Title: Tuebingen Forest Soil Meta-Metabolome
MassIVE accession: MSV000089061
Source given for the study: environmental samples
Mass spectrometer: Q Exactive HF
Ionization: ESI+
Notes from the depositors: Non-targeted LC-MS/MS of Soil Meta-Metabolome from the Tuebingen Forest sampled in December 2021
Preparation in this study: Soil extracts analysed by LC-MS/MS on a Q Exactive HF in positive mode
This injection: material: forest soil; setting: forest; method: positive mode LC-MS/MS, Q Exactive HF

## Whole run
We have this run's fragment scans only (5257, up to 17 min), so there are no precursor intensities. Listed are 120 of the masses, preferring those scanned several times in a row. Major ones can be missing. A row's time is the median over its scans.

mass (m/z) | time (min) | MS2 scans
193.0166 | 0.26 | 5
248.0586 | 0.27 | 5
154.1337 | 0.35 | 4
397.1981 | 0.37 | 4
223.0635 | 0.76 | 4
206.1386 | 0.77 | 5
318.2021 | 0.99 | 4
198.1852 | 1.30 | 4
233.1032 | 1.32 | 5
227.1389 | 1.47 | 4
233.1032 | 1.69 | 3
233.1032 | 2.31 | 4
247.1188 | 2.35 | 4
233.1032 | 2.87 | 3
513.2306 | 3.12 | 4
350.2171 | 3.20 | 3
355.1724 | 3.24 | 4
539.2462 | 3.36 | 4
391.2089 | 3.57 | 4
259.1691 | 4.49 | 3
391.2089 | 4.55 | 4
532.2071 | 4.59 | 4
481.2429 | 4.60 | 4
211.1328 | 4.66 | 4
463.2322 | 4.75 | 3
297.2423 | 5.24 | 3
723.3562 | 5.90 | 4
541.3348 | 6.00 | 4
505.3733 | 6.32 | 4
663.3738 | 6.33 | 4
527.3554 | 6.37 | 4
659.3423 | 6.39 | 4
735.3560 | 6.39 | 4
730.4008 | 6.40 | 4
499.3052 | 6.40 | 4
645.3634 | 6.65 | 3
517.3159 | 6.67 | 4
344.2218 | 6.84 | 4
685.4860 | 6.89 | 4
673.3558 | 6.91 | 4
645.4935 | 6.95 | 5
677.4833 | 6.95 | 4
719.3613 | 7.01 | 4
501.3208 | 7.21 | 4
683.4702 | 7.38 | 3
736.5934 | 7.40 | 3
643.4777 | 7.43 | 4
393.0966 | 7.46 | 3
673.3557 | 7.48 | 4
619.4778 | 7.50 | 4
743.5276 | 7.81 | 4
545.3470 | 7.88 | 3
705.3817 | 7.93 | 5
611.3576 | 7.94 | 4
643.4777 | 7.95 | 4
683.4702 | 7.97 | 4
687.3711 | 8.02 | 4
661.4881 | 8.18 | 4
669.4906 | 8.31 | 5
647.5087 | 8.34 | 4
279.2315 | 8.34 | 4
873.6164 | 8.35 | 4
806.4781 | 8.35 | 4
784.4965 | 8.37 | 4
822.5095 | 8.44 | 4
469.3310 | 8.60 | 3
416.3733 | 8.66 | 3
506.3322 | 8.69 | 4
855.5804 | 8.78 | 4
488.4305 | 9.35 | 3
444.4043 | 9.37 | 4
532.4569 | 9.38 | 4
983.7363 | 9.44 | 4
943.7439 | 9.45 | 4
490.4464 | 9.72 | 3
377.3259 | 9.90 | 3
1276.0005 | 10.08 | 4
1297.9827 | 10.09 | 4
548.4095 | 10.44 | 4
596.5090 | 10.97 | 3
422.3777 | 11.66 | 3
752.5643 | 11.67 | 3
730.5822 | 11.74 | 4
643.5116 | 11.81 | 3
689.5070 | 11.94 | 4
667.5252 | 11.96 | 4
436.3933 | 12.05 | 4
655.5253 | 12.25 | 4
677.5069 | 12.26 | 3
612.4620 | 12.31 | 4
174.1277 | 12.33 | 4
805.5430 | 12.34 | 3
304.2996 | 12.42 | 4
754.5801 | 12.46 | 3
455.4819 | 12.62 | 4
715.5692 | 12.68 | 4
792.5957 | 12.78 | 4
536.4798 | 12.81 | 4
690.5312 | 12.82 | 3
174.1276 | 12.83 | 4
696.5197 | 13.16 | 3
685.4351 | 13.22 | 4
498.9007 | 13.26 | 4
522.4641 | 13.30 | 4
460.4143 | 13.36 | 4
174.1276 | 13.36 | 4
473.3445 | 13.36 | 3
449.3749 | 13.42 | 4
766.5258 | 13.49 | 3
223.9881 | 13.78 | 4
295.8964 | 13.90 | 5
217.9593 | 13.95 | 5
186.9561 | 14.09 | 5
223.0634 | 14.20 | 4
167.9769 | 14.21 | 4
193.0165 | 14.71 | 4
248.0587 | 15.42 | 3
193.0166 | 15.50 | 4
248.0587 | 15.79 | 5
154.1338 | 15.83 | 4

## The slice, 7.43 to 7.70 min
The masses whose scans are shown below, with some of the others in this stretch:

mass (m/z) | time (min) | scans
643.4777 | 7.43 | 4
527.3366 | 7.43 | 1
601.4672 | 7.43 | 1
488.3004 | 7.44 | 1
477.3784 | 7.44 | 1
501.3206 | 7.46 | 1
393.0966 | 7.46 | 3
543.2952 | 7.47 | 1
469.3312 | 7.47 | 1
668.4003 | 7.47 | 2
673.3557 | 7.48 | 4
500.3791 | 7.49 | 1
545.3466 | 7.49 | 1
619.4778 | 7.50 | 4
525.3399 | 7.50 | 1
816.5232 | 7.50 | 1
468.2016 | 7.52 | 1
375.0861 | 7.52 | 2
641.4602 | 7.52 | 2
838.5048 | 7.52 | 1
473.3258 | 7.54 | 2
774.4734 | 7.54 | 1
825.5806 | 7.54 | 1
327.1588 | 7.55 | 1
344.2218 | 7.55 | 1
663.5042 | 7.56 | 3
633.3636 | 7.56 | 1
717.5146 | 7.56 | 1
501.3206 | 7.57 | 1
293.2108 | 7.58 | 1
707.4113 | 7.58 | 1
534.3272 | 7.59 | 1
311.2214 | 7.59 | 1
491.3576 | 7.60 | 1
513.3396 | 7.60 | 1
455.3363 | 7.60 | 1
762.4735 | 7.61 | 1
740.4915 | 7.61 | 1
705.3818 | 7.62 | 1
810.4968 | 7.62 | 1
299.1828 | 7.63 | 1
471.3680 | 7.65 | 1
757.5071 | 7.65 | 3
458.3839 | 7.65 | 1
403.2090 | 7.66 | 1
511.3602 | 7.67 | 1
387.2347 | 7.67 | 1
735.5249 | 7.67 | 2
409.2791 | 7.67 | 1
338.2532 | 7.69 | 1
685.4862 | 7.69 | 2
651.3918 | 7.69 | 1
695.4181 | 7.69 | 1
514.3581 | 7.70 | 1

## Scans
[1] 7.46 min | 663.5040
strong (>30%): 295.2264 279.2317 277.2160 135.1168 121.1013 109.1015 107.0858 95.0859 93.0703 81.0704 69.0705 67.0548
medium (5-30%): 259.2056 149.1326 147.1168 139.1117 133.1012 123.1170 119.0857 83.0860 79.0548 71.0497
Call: Fragments with one fitting formula: 149.1326 C11H17+, 139.1117 C9H15O+, 119.0857 C9H11+, 109.1015 C8H13+, 107.0858 C8H11+, 95.0859 C7H11+, 93.0703 C7H9+, 83.0860 C6H11+, 81.0704 C6H9+, 79.0548 C6H7+. Formula: undetermined. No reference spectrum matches.

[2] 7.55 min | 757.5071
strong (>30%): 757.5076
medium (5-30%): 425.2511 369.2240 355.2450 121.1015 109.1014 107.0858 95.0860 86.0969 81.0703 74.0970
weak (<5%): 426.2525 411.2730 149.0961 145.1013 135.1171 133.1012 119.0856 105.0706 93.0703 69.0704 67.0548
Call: Fragments with one fitting formula: 149.0961 C10H13O+, 119.0856 C9H11+, 109.1014 C8H13+, 107.0858 C8H11+, 95.0860 C7H11+, 93.0703 C7H9+, 86.0969 C5H12N+, 81.0703 C6H9+, 74.0970 C4H12N+, 69.0704 C5H9+. Formula: undetermined. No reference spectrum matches.

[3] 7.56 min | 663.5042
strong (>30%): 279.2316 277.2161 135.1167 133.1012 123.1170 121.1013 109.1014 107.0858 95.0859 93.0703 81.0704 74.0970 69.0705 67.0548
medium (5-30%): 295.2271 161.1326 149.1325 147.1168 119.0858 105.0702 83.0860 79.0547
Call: Fragments with one fitting formula: 161.1326 C12H17+, 149.1325 C11H17+, 119.0858 C9H11+, 109.1014 C8H13+, 107.0858 C8H11+, 105.0702 C8H9+, 95.0859 C7H11+, 93.0703 C7H9+, 83.0860 C6H11+, 81.0704 C6H9+, 79.0547 C6H7+. Formula: undetermined. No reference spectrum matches.

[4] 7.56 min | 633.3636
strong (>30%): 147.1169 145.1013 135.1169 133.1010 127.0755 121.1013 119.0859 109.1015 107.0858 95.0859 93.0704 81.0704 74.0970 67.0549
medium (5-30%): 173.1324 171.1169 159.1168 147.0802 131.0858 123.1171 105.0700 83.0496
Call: Fragments with one fitting formula: 173.1324 C13H17+, 171.1169 C13H15+, 147.0802 C10H11O+, 127.0755 C7H11O2+, 119.0859 C9H11+, 109.1015 C8H13+, 107.0858 C8H11+, 105.0700 C8H9+, 95.0859 C7H11+, 93.0704 C7H9+, 83.0496 C5H7O+, 81.0704 C6H9+. Formula: undetermined. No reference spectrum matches.

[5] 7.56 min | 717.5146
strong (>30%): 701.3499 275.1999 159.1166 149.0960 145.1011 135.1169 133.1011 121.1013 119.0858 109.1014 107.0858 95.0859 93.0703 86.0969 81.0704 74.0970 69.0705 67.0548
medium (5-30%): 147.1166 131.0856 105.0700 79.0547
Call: Fragments with one fitting formula: 149.0960 C10H13O+, 119.0858 C9H11+, 109.1014 C8H13+, 107.0858 C8H11+, 105.0700 C8H9+, 95.0859 C7H11+, 93.0703 C7H9+, 86.0969 C5H12N+, 81.0704 C6H9+, 79.0547 C6H7+. Formula: undetermined. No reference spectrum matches.

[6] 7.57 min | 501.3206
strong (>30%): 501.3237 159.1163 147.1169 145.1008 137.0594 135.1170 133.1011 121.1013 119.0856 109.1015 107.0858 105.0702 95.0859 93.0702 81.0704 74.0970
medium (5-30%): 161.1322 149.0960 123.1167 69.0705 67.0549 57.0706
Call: The ion is C30H45O6+.
Annotated peaks:
- 501.3237 C30H45O6+ precursor
- 161.1322 C12H17+
- 149.0960 C10H13O+
- 137.0594 C8H9O2+
- 119.0856 C9H11+
- 109.1015 C8H13+
- 107.0858 C8H11+
- 105.0702 C8H9+
- 95.0859 C7H11+
- 93.0702 C7H9+
- 81.0704 C6H9+
- 69.0705 C5H9+
- 67.0549 C5H7+
- 57.0706 C4H9+

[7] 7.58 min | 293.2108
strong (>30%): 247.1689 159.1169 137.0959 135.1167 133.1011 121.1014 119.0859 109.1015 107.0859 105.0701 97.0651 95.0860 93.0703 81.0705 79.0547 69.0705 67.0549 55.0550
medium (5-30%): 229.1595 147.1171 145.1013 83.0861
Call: The ion is C18H29O3+. Likely class: Fatty Acyls.
Annotated peaks:
- 247.1689 C16H23O2+ (loss of C2H6O)
- 229.1595 C16H21O+
- 137.0959 C9H13O+
- 119.0859 C9H11+
- 109.1015 C8H13+
- 107.0859 C8H11+
- 105.0701 C8H9+
- 97.0651 C6H9O+
- 95.0860 C7H11+
- 93.0703 C7H9+
- 83.0861 C6H11+
- 81.0705 C6H9+
- 79.0547 C6H7+
- 69.0705 C5H9+
- 67.0549 C5H7+
- 55.0550 C4H7+

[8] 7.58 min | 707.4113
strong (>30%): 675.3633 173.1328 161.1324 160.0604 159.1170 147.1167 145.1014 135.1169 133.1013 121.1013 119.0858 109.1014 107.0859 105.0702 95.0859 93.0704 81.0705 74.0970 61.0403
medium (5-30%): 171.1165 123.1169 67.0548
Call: Fragments with one fitting formula: 173.1328 C13H17+, 171.1165 C13H15+, 161.1324 C12H17+, 160.0604 C6H10NO4+, 119.0858 C9H11+, 109.1014 C8H13+, 107.0859 C8H11+, 105.0702 C8H9+, 95.0859 C7H11+, 93.0704 C7H9+. Formula: undetermined. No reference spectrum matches.

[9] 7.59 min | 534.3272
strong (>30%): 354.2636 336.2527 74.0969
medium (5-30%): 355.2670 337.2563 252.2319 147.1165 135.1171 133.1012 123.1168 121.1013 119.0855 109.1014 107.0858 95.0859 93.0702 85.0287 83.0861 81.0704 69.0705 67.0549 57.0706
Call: Ion C26H48NO10+, likely [M+H]+ of C26H47NO10; structure open.
Annotated peaks:
- 354.2636 C20H36NO4+
- 336.2527 C20H34NO3+
- 252.2319 C16H30NO+
- 119.0855 C9H11+
- 109.1014 C8H13+
- 107.0858 C8H11+
- 95.0859 C7H11+
- 93.0702 C7H9+
- 85.0287 C4H5O2+
- 83.0861 C6H11+
- 81.0704 C6H9+
- 74.0969 C4H12N+
- 69.0705 C5H9+
- 67.0549 C5H7+
- 57.0706 C4H9+

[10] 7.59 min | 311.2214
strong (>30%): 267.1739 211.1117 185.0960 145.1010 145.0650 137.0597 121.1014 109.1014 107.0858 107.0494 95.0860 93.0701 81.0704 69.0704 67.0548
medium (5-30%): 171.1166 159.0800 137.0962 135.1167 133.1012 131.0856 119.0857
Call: Tentative composition C18H31O4+.
Annotated peaks:
- 171.1166 C13H15+
- 159.0800 C11H11O+
- 145.0650 C10H9O+
- 137.0962 C9H13O+
- 137.0597 C8H9O2+
- 119.0857 C9H11+
- 109.1014 C8H13+
- 107.0858 C8H11+
- 107.0494 C7H7O+
- 95.0860 C7H11+
- 93.0701 C7H9+
- 81.0704 C6H9+
- 69.0704 C5H9+
- 67.0548 C5H7+

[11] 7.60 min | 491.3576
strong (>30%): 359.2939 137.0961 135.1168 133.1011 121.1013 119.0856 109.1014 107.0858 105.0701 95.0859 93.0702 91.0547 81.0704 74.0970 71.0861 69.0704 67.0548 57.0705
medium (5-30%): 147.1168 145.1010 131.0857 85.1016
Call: Fragments with one fitting formula: 137.0961 C9H13O+, 119.0856 C9H11+, 109.1014 C8H13+, 107.0858 C8H11+, 105.0701 C8H9+, 95.0859 C7H11+, 93.0702 C7H9+, 91.0547 C7H7+, 85.1016 C6H13+, 81.0704 C6H9+, 74.0970 C4H12N+, 69.0704 C5H9+. Formula: undetermined. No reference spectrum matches.

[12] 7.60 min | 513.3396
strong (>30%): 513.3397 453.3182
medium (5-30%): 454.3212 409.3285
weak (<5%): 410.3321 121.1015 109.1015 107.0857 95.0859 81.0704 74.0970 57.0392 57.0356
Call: Mass differences fit C2H4O2 to 453.3182. Fragments with one fitting formula: 109.1015 C8H13+, 107.0857 C8H11+, 95.0859 C7H11+, 81.0704 C6H9+, 74.0970 C4H12N+. Formula candidates: C26H50NaO8+, score 0.16. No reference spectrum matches.

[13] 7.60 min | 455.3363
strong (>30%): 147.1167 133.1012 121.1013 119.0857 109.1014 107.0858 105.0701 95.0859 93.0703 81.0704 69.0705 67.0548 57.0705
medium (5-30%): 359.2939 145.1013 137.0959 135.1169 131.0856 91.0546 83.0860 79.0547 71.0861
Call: Fragments with one fitting formula: 137.0959 C9H13O+, 119.0857 C9H11+, 109.1014 C8H13+, 107.0858 C8H11+, 105.0701 C8H9+, 95.0859 C7H11+, 93.0703 C7H9+, 91.0546 C7H7+, 83.0860 C6H11+, 81.0704 C6H9+, 79.0547 C6H7+. Formula: undetermined. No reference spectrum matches.

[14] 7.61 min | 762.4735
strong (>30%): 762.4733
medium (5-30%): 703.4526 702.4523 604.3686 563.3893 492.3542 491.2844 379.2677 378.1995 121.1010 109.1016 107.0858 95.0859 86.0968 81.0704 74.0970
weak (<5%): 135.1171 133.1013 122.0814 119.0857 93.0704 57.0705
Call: Mass differences fit C2H4O2 to 702.4523. Fragments with one fitting formula: 122.0814 C4H12NO3+, 119.0857 C9H11+, 109.1016 C8H13+, 107.0858 C8H11+, 95.0859 C7H11+, 93.0704 C7H9+, 86.0968 C5H12N+. Formula: undetermined. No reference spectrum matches.

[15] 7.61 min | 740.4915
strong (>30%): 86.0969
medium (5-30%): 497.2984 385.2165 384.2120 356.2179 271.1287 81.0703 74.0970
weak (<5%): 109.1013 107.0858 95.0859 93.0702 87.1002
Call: Fragments with one fitting formula: 86.0969 C5H12N+, 81.0703 C6H9+. Formula: undetermined. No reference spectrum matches.

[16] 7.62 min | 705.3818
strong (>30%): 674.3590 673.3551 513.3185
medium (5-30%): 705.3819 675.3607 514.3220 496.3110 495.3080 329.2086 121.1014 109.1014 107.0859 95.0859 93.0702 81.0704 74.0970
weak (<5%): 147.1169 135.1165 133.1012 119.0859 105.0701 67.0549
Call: Ion C36H58NaO12+, likely [M+Na]+ of C36H58O12; structure open.
Annotated peaks:
- 705.3819 C36H58NaO12+ precursor
- 673.3551 C35H54NaO11+ (loss of CH4O)
- 513.3185 C29H46NaO6+
- 495.3080 C29H44NaO5+
- 329.2086 C19H30NaO3+
- 119.0859 C9H11+
- 109.1014 C8H13+
- 107.0859 C8H11+
- 105.0701 C8H9+
- 95.0859 C7H11+
- 93.0702 C7H9+
- 81.0704 C6H9+
- 67.0549 C5H7+

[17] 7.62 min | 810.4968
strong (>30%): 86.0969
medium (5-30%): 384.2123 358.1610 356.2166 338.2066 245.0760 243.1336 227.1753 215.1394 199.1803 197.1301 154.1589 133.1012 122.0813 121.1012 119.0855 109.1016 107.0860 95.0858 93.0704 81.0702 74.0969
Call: Fragments with one fitting formula: 154.1589 C10H20N+, 122.0813 C4H12NO3+, 119.0855 C9H11+, 109.1016 C8H13+, 107.0860 C8H11+, 95.0858 C7H11+, 86.0969 C5H12N+, 81.0702 C6H9+, 74.0969 C4H12N+. Formula: undetermined. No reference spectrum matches.

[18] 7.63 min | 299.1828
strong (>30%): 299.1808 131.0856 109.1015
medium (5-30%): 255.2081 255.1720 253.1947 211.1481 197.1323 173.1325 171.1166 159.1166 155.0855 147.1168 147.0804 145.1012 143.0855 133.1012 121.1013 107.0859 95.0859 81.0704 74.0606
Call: Fragments with one fitting formula: 173.1325 C13H17+, 171.1166 C13H15+, 155.0855 C12H11+, 143.0855 C11H11+, 109.1015 C8H13+, 107.0859 C8H11+, 95.0859 C7H11+, 81.0704 C6H9+. Formula: undetermined. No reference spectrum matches.

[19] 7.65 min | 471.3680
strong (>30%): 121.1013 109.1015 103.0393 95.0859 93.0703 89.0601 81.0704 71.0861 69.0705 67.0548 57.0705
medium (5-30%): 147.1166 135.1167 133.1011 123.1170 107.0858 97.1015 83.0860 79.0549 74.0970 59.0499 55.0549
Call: Ion C27H51O6+, likely [M+H]+ of C27H50O6; structure open.
Annotated peaks:
- 109.1015 C8H13+
- 107.0858 C8H11+
- 103.0393 C4H7O3+
- 97.1015 C7H13+
- 95.0859 C7H11+
- 93.0703 C7H9+
- 83.0860 C6H11+
- 81.0704 C6H9+
- 79.0549 C6H7+
- 71.0861 C5H11+
- 69.0705 C5H9+
- 67.0548 C5H7+
- 59.0499 C3H7O+
- 57.0705 C4H9+
- 55.0549 C4H7+

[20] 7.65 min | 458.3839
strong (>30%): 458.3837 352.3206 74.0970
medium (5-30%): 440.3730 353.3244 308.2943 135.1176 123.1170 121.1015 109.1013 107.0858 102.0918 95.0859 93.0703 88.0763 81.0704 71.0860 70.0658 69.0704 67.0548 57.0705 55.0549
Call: Tentative composition C26H52NO5+.
Annotated peaks:
- 458.3837 C26H52NO5+ precursor
- 440.3730 C26H50NO4+ (loss of H2O)
- 352.3206 C22H42NO2+
- 308.2943 C20H38NO+
- 109.1013 C8H13+
- 107.0858 C8H11+
- 102.0918 C5H12NO+
- 95.0859 C7H11+
- 93.0703 C7H9+
- 88.0763 C4H10NO+
- 81.0704 C6H9+
- 74.0970 C4H12N+
- 71.0860 C5H11+
- 70.0658 C4H8N+
- 69.0704 C5H9+
- 67.0548 C5H7+
- 57.0705 C4H9+
- 55.0549 C4H7+
Possible structures for C26H48O5 [M+NH4]+ (probability):
- CCCCCCCCCCCCCCCC(O)CC(O)CC(O)CC1CC=CC(=O)O1, p=12%
- Passifloricin A, CCCCCCCCCCCCCCC(O)CCC(O)CC(O)CC1CC=CC(=O)O1, p=6%
- something else, p=82%

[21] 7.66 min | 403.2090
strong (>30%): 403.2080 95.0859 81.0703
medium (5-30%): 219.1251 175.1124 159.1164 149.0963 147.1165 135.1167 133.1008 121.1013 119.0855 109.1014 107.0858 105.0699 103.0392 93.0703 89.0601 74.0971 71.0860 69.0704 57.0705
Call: Fragments with one fitting formula: 149.0963 C10H13O+, 119.0855 C9H11+, 109.1014 C8H13+, 107.0858 C8H11+, 105.0699 C8H9+, 103.0392 C4H7O3+, 95.0859 C7H11+, 93.0703 C7H9+, 89.0601 C4H9O2+, 81.0703 C6H9+, 71.0860 C5H11+, 69.0704 C5H9+. Formula: undetermined. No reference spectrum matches.

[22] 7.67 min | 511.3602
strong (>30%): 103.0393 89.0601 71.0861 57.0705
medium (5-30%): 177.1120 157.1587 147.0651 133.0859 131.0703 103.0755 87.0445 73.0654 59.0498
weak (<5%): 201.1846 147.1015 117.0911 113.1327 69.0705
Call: Tentative composition C24H51N2O9+. Another ion of the same compound would help confirm this.
Annotated peaks:
- 201.1846 C12H25O2+
- 177.1120 C8H17O4+
- 157.1587 C10H21O+
- 147.1015 C7H15O3+
- 147.0651 C6H11O4+
- 131.0703 C6H11O3+
- 117.0911 C6H13O2+
- 113.1327 C8H17+
- 103.0755 C5H11O2+
- 103.0393 C4H7O3+
- 89.0601 C4H9O2+
- 87.0445 C4H7O2+
- 73.0654 C4H9O+
- 71.0861 C5H11+
- 69.0705 C5H9+
- 59.0498 C3H7O+
- 57.0705 C4H9+

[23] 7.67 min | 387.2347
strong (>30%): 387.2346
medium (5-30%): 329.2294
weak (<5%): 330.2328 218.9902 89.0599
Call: Tentative composition C18H36NaO7+.
Annotated peaks:
- 387.2346 C18H36NaO7+ precursor
- 329.2294 C16H34NaO5+ (loss of C2H2O2)
- 89.0599 C4H9O2+

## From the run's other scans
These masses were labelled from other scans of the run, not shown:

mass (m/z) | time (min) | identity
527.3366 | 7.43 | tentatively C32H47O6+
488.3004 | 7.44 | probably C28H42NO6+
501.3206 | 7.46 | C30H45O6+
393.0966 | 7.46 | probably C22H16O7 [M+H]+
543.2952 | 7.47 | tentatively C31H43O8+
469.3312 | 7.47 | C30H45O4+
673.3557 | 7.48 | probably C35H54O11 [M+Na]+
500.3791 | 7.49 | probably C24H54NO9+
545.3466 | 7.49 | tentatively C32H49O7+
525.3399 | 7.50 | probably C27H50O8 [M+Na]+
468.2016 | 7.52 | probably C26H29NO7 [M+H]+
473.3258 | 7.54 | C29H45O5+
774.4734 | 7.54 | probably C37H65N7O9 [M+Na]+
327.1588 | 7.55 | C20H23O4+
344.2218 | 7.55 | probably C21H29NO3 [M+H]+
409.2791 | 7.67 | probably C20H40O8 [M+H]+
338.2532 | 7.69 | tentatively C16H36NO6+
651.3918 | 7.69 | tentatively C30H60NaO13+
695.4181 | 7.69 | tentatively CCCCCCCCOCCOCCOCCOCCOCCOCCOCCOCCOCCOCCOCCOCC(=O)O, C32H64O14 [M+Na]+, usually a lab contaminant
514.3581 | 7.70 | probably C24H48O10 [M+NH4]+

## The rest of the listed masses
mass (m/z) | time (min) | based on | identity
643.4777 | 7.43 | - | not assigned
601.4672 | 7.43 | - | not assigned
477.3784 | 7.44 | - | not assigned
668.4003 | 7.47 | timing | probably [M+NH4]+ of the molecule that gives 673.3557 (C35H54O11)
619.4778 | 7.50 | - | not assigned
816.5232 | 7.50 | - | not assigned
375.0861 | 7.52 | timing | probably [M+H-H2O]+ of the molecule that gives 393.0966 (C22H16O7)
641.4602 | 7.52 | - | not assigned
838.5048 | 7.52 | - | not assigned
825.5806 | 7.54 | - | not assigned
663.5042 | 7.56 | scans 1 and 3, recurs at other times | not assigned (perhaps background, or a peak's tail)
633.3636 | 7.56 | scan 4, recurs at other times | not assigned (perhaps background, or a peak's tail)
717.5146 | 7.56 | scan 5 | not assigned
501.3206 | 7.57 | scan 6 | C30H45O6+
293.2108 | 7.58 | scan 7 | C18H29O3+
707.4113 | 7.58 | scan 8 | not assigned
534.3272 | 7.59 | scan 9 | probably C26H47NO10 [M+H]+
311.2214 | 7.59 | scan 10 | tentatively C18H31O4+
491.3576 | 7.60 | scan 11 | not assigned
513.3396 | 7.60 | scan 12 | not assigned
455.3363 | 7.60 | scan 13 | not assigned
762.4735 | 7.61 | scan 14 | not assigned
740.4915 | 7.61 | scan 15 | not assigned
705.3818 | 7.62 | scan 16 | probably C36H58O12 [M+Na]+
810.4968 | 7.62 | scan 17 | not assigned
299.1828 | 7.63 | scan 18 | not assigned
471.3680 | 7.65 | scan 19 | probably C27H50O6 [M+H]+
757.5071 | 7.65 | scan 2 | not assigned
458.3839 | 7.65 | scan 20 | tentatively C26H52NO5+
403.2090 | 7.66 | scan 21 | not assigned
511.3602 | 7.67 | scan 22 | tentatively C24H51N2O9+
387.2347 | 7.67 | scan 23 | tentatively C18H36NaO7+
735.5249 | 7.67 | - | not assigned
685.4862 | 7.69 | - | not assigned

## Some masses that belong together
- At 7.46 min, 2 masses probably come from one molecule, C22H16O7: 393.0966 [M+H]+ and 375.0861 [M+H-H2O]+.
- At 7.48 min, 2 masses probably come from one molecule, C35H54O11: 673.3557 [M+Na]+ and 668.4003 [M+NH4]+.